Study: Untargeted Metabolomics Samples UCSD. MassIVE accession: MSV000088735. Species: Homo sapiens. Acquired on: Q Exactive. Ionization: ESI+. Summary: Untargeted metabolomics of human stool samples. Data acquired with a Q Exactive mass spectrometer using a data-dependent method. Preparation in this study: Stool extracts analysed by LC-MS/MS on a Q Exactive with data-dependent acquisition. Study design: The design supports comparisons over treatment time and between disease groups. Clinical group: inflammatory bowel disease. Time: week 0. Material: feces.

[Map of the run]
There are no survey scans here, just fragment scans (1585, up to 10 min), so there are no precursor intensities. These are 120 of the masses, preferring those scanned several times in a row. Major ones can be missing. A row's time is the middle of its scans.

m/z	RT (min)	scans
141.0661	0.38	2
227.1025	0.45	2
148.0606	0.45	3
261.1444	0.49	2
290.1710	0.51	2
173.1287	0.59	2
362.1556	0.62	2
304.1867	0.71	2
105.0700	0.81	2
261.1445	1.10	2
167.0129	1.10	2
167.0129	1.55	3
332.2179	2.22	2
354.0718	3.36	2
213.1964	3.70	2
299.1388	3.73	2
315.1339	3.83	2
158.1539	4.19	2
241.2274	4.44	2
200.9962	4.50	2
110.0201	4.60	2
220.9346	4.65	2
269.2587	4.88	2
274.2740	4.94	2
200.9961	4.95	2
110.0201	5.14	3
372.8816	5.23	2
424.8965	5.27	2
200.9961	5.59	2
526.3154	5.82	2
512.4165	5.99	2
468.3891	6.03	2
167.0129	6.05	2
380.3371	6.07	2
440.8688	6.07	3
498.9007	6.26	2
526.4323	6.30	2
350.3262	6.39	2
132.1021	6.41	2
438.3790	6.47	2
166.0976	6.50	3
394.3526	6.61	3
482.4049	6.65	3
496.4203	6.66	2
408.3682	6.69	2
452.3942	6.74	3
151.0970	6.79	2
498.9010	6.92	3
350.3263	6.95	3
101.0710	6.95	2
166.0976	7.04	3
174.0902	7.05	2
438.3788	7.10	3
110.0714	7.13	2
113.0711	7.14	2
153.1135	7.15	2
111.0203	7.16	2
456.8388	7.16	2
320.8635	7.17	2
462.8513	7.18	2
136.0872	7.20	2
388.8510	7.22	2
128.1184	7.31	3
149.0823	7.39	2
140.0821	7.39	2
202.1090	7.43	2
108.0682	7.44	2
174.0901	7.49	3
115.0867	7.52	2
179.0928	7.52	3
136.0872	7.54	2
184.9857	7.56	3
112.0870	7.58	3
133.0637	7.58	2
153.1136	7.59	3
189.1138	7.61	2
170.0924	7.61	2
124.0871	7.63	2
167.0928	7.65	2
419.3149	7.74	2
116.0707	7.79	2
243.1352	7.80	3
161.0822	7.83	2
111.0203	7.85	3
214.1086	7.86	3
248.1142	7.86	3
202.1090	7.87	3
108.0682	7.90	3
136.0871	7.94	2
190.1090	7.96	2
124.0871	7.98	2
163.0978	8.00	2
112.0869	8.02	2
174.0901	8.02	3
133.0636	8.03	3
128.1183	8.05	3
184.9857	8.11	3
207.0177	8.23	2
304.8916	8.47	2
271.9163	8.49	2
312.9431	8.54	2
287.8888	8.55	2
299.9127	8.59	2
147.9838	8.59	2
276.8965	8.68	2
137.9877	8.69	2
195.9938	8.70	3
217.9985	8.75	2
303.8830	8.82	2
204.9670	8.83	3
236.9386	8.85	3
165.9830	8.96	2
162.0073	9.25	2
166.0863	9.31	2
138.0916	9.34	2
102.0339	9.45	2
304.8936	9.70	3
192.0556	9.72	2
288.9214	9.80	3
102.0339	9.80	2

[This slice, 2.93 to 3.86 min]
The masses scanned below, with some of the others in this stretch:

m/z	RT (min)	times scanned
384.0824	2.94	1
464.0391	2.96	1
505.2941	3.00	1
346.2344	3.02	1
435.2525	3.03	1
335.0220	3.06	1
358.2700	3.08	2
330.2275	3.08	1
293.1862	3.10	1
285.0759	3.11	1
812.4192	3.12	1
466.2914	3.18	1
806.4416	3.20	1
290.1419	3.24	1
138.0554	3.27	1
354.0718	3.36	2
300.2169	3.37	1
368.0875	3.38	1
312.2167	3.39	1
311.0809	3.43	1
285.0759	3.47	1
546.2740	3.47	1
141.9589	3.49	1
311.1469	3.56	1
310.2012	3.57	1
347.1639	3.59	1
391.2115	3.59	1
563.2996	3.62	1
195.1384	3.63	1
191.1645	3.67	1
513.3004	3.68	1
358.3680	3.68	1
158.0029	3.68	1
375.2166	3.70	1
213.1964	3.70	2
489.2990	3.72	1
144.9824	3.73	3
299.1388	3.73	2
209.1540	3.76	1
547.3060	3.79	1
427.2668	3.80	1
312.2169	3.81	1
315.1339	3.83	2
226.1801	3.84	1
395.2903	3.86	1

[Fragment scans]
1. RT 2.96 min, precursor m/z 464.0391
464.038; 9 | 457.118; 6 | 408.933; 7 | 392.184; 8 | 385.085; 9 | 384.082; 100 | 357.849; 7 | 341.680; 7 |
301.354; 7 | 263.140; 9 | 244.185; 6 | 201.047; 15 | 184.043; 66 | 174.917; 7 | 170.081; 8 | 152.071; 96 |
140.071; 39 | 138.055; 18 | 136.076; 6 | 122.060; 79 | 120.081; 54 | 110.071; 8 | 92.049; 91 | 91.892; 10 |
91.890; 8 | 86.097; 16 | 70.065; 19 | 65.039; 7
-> Mass differences fit SO3 to 384.082. Small ions: 170.081 C8H12NO3+, 152.071 C8H10NO2+, 140.071 C7H10NO2+, 138.055 C7H8NO2+, 136.076 C8H10NO+, 122.060 C7H8NO+, 120.081 C8H10N+, 110.071 C5H8N3+, 92.049 C6H6N+, 86.097 C5H12N+, 70.065 C4H8N+, 65.039 C5H5+. Possible markers: 120.081 (phenylalanine immonium), 86.097 (leucine or isoleucine immonium), 70.065 (proline immonium). Formula candidates: C18H14N3O10S+ 0.18. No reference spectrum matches.

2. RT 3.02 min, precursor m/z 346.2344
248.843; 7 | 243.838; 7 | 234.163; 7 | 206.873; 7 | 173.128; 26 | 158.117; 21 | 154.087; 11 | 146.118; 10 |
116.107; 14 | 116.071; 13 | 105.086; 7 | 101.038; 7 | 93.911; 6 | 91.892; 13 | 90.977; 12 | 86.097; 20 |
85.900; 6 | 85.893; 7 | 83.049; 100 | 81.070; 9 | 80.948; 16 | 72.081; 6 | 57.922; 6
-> Small ions: 173.128 C8H17N2O2+, 158.117 C8H16NO2+, 154.087 C8H12NO2+, 146.118 C7H16NO2+, 116.107 C6H14NO+, 116.071 C5H10NO2+, 86.097 C5H12N+, 83.049 C5H7O+, 81.070 C6H9+, 72.081 C4H10N+. Possible markers: 86.097 (leucine or isoleucine immonium). Formula: undetermined. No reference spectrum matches.

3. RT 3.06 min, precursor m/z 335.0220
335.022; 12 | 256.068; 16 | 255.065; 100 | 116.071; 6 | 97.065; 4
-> Mass differences fit SO3 to 255.065. Small ions: 116.071 C5H10NO2+. Formula candidates: C15H11O7S+ 0.18. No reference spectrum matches.

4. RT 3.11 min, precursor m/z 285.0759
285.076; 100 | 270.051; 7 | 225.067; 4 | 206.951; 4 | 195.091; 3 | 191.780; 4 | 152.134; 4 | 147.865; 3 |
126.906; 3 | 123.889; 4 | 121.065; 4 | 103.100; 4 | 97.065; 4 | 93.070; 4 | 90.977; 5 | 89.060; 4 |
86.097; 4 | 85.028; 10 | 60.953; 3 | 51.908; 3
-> Small ions: 121.065 C8H9O+, 97.065 C6H9O+, 89.060 C4H9O2+, 86.097 C5H12N+, 85.028 C4H5O2+. Possible markers: 89.060 (polyethylene glycol unit), 86.097 (leucine or isoleucine immonium). Formula: undetermined. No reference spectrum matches.

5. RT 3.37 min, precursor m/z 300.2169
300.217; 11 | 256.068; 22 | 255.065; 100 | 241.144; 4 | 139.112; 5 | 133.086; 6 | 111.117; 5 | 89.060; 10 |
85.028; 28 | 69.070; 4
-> Composition C16H30NO4+; not identified further. A better scan would help confirm this. Much of the strong signal is not assigned to this ion.

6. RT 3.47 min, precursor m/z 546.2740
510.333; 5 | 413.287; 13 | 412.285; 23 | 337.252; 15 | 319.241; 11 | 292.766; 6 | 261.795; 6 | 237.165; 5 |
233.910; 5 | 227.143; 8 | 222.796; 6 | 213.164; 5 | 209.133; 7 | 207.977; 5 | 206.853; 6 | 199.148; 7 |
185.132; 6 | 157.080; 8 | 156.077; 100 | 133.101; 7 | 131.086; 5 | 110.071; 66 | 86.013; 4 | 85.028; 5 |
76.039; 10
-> Small ions: 156.077 C6H10N3O2+, 133.101 C10H13+, 110.071 C5H8N3+, 76.039 C2H6NO2+. Possible markers: 110.071 (histidine immonium). Formula: undetermined. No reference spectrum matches.

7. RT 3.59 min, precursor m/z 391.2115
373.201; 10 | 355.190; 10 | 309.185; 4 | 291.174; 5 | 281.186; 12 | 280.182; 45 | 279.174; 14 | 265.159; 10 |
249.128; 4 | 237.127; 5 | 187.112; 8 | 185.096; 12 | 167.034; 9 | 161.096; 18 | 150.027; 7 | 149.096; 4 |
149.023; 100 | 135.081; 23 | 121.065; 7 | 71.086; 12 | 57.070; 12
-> Composition C22H31O6+; not identified further. (p = 1.00). Class: Steroids and steroid derivatives.
Peaks:
  m/z 57.070 C4H9+
  m/z 71.086 C5H11+
  m/z 121.065 C8H9O+
  m/z 135.081 C9H11O+
  m/z 149.023 C8H5O3+
  m/z 149.096 C10H13O+
  m/z 161.096 C11H13O+
  m/z 167.034 C8H7O4+
  m/z 185.096 C13H13O+
  m/z 187.112 C13H15O+
  m/z 265.159 C19H21O+
  m/z 279.174 C20H23O+
  m/z 280.182 C20H24O+•
  m/z 291.174 C21H23O+
  m/z 309.185 C21H25O2+
  m/z 355.190 C22H27O4+ (2 H2O lost)
  m/z 373.201 C22H29O5+ (H2O lost)

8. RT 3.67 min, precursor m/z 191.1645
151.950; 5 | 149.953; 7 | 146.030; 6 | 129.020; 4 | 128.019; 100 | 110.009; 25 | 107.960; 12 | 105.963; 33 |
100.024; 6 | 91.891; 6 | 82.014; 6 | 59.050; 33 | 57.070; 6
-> Likely formula C10H22O3 ([M+H]+, ion C10H23O3+). Much of the strong signal is not assigned to this ion.

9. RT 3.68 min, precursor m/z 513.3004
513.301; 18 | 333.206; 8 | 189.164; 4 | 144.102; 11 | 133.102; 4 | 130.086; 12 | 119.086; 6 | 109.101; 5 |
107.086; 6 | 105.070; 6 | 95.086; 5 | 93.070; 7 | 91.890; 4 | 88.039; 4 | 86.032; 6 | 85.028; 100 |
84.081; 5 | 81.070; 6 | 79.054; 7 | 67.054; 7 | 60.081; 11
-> Small ions: 144.102 C7H14NO2+, 130.086 C6H12NO2+, 119.086 C9H11+, 109.101 C8H13+, 107.086 C8H11+, 105.070 C8H9+, 95.086 C7H11+, 93.070 C7H9+, 85.028 C4H5O2+, 81.070 C6H9+, 79.054 C6H7+, 67.054 C5H7+, 60.081 C3H10N+. Possible markers: 85.028 (the acylcarnitine marker). Formula: undetermined. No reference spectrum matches.

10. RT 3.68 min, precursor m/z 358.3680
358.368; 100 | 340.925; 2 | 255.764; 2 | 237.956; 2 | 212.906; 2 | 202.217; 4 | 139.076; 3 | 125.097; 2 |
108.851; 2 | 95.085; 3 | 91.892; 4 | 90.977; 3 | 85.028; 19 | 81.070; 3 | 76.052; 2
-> Composition C22H48NO2+; not identified further.

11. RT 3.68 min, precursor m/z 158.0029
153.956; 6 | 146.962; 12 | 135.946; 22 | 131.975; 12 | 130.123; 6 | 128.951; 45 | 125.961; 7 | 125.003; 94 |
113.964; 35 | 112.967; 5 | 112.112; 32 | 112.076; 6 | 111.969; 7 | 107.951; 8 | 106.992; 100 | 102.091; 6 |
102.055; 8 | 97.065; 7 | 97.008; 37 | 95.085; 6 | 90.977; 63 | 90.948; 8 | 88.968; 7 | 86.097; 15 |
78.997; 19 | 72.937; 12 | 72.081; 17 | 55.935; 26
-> Formula: undetermined. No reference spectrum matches.

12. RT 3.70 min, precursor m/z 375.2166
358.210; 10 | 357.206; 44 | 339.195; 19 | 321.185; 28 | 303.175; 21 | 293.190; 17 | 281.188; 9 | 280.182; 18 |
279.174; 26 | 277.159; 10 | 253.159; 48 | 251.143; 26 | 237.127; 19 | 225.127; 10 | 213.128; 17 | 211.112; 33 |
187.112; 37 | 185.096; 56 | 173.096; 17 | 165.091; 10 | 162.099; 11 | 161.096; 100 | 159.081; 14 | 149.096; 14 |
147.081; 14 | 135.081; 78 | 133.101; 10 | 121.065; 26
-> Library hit: methylprednisolone; C22H30O5; [M+H]+; CC1CC2C(C(O)CC3(C)C2CCC3(O)C(=O)CO)C2(C)C=CC(=O)C=C12. (Lipids and lipid-like molecules / Steroids and steroid derivatives).
Peaks:
  m/z 121.065 C8H9O+
  m/z 133.101 C10H13+
  m/z 135.081 C9H11O+
  m/z 147.081 C10H11O+
  m/z 149.096 C10H13O+
  m/z 159.081 C11H11O+
  m/z 161.096 C11H13O+
  m/z 165.091 C10H13O2+
  m/z 173.096 C12H13O+
  m/z 185.096 C13H13O+
  m/z 187.112 C13H15O+
  m/z 211.112 C15H15O+
  m/z 213.128 C15H17O+
  m/z 225.127 C16H17O+
  m/z 253.159 C18H21O+
  m/z 277.159 C20H21O+
  m/z 279.174 C20H23O+
  m/z 280.182 C20H24O+•
  m/z 293.190 C21H25O+
  m/z 303.175 C22H23O+
  m/z 321.185 C22H25O2+ (3 H2O lost)
  m/z 339.195 C22H27O3+ (2 H2O lost)
  m/z 357.206 C22H29O4+ (H2O lost)

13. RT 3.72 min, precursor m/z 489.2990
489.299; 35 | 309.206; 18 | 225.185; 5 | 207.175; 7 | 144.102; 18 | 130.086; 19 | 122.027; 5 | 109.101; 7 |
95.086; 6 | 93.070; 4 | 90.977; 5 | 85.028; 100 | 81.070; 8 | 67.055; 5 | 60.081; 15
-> Small ions: 144.102 C7H14NO2+, 130.086 C6H12NO2+, 109.101 C8H13+, 95.086 C7H11+, 85.028 C4H5O2+, 81.070 C6H9+, 67.055 C5H7+, 60.081 C3H10N+. Possible markers: 85.028 (the acylcarnitine marker). Formula candidates: C24H45N2O6S+ 0.37. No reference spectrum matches.

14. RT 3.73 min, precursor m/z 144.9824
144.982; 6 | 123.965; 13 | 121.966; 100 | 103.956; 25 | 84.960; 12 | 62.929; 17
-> Likely inorganic or metal-containing ion. (p = 0.80)

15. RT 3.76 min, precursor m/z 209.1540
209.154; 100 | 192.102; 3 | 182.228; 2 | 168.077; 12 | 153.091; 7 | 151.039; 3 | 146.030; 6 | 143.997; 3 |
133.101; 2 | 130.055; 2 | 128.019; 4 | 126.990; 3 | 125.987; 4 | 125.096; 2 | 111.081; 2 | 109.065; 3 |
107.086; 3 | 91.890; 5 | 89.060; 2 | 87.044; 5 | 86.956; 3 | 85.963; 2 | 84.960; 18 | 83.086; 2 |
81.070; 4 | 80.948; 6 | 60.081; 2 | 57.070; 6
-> Best ion formula, uncertain: C13H21O2+. A better scan would help confirm this.

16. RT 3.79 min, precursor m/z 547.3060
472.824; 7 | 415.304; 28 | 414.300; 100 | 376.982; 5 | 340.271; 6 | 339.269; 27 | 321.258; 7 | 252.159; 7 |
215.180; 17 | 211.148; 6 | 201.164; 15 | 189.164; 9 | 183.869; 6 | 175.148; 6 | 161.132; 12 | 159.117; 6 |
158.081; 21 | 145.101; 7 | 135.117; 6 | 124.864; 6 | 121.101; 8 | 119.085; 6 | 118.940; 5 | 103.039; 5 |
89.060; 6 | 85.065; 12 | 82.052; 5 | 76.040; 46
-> Composition C26H47N2O8S+; not identified further. (p = 0.92). Class: Steroids and steroid derivatives.
Peaks:
  m/z 76.040 C2H6NO2+
  m/z 85.065 C5H9O+
  m/z 89.060 C4H9O2+
  m/z 103.039 C4H7O3+
  m/z 119.085 C9H11+
  m/z 121.101 C9H13+
  m/z 135.117 C10H15+
  m/z 145.101 C11H13+
  m/z 158.081 C7H12NO3+
  m/z 159.117 C12H15+
  m/z 161.132 C12H17+
  m/z 175.148 C13H19+
  m/z 189.164 C14H21+
  m/z 201.164 C15H21+
  m/z 211.148 C16H19+
  m/z 215.180 C16H23+
  m/z 252.159 C14H22NO3+
  m/z 339.269 C24H35O+

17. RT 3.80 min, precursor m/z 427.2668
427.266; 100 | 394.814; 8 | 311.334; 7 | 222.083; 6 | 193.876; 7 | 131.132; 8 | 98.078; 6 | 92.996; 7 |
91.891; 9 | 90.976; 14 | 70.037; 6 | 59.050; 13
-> Composition C21H40NaO7+; not identified further. This ion alone may not settle the call.

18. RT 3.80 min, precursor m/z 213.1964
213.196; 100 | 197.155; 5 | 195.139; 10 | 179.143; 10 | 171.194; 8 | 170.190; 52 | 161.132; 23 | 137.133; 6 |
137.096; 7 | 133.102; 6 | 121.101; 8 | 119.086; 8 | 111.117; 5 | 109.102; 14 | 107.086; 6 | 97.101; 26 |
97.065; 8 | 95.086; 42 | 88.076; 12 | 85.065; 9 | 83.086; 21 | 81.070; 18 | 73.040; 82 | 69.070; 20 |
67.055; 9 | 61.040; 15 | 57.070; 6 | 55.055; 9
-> Likely formula C12H24N2O ([M+H]+, ion C12H25N2O+). (p = 0.77).
Peaks:
  m/z 55.055 C4H7+
  m/z 57.070 C4H9+
  m/z 67.055 C5H7+
  m/z 69.070 C5H9+
  m/z 73.040 C2H5N2O+
  m/z 81.070 C6H9+
  m/z 83.086 C6H11+
  m/z 85.065 C5H9O+
  m/z 88.076 C4H10NO+
  m/z 95.086 C7H11+
  m/z 97.065 C6H9O+
  m/z 97.101 C7H13+
  m/z 107.086 C8H11+
  m/z 109.102 C8H13+
  m/z 111.117 C8H15+
  m/z 121.101 C9H13+
  m/z 137.133 C10H17+ (C2H8N2O lost)
  m/z 170.190 C11H24N+ (HNCO lost)
  m/z 213.196 C12H25N2O+ (precursor)
Possible structures for C12H24N2O [M+H]+ (probability):
  C=CCCCCCCCCCNC(N)=O (in silico) (20%)
  other (80%)

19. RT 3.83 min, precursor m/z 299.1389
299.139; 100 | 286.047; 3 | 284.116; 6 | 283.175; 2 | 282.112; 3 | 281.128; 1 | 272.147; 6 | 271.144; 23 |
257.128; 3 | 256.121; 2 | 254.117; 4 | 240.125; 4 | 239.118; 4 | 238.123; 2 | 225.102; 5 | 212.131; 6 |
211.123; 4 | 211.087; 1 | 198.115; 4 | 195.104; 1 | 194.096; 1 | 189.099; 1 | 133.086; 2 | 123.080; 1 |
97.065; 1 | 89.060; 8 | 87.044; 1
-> Likely formula C17H18N2O3 ([M+H]+, ion C17H19N2O3+). A better scan would help confirm this. (p = 0.77).
Peaks:
  m/z 87.044 C4H7O2+
  m/z 97.065 C6H9O+
  m/z 123.080 C8H11O+
  m/z 194.096 C14H12N+
  m/z 198.115 C13H14N2+•
  m/z 211.087 C13H11N2O+ (C4H8O2 lost)
  m/z 211.123 C14H15N2+ (C3H4O3 lost)
  m/z 212.131 C14H16N2+•
  m/z 225.102 C14H13N2O+ (C3H6O2 lost)
  m/z 238.123 C16H16NO+ (CH3NO2 lost)
  m/z 239.118 C15H15N2O+ (C2H4O2 lost)
  m/z 240.125 C15H16N2O+•
  m/z 254.117 C16H16NO2+ (CH3NO lost)
  m/z 257.128 C15H17N2O2+ (C2H2O lost)
  m/z 271.144 C16H19N2O2+ (CO lost)
  m/z 281.128 C17H17N2O2+ (H2O lost)
  m/z 282.112 C17H16NO3+ (NH3 lost)
  m/z 284.116 C16H16N2O3+•
  m/z 299.139 C17H19N2O3+ (precursor)

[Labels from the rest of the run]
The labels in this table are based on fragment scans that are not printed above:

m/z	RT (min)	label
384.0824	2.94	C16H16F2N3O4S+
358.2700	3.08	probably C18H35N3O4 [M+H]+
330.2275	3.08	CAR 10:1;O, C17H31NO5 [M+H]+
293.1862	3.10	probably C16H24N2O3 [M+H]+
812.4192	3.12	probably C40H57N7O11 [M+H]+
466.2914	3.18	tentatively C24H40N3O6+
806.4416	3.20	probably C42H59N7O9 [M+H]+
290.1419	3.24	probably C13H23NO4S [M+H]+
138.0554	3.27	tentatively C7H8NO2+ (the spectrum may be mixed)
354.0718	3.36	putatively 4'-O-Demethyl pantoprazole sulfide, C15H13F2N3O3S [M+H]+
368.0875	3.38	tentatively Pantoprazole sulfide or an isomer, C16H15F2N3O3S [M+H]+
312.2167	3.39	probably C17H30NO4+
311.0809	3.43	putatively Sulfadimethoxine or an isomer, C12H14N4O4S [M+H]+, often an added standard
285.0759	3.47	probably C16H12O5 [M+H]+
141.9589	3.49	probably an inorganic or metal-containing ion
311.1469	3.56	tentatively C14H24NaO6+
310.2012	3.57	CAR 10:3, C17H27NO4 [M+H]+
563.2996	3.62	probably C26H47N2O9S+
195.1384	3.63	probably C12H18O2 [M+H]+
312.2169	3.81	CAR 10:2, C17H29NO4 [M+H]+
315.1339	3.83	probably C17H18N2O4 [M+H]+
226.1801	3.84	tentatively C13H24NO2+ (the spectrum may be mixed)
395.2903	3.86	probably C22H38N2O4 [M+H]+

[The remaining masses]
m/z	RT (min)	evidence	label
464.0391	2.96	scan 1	unknown
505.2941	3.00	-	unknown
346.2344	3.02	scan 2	unknown
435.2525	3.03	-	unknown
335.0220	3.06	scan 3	unknown
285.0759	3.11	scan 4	unknown
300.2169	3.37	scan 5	probably C16H30NO4+ (the spectrum may be mixed)
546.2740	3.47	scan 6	unknown
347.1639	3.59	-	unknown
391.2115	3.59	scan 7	C22H31O6+
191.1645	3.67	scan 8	probably C10H22O3 [M+H]+ (the spectrum may be mixed)
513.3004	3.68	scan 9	unknown
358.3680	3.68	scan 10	probably C22H48NO2+
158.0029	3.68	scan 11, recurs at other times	unknown (perhaps background, or a peak's tail)
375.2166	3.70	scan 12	putatively methylprednisolone, C22H30O5 [M+H]+
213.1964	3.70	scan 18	probably C12H24N2O [M+H]+
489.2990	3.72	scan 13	unknown
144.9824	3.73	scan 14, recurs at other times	probably an inorganic or metal-containing ion (perhaps background, or a peak's tail)
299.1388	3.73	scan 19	probably C17H18N2O3 [M+H]+
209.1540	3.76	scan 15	tentatively C13H21O2+
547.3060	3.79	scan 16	C26H47N2O8S+
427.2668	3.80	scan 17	probably C21H40NaO7+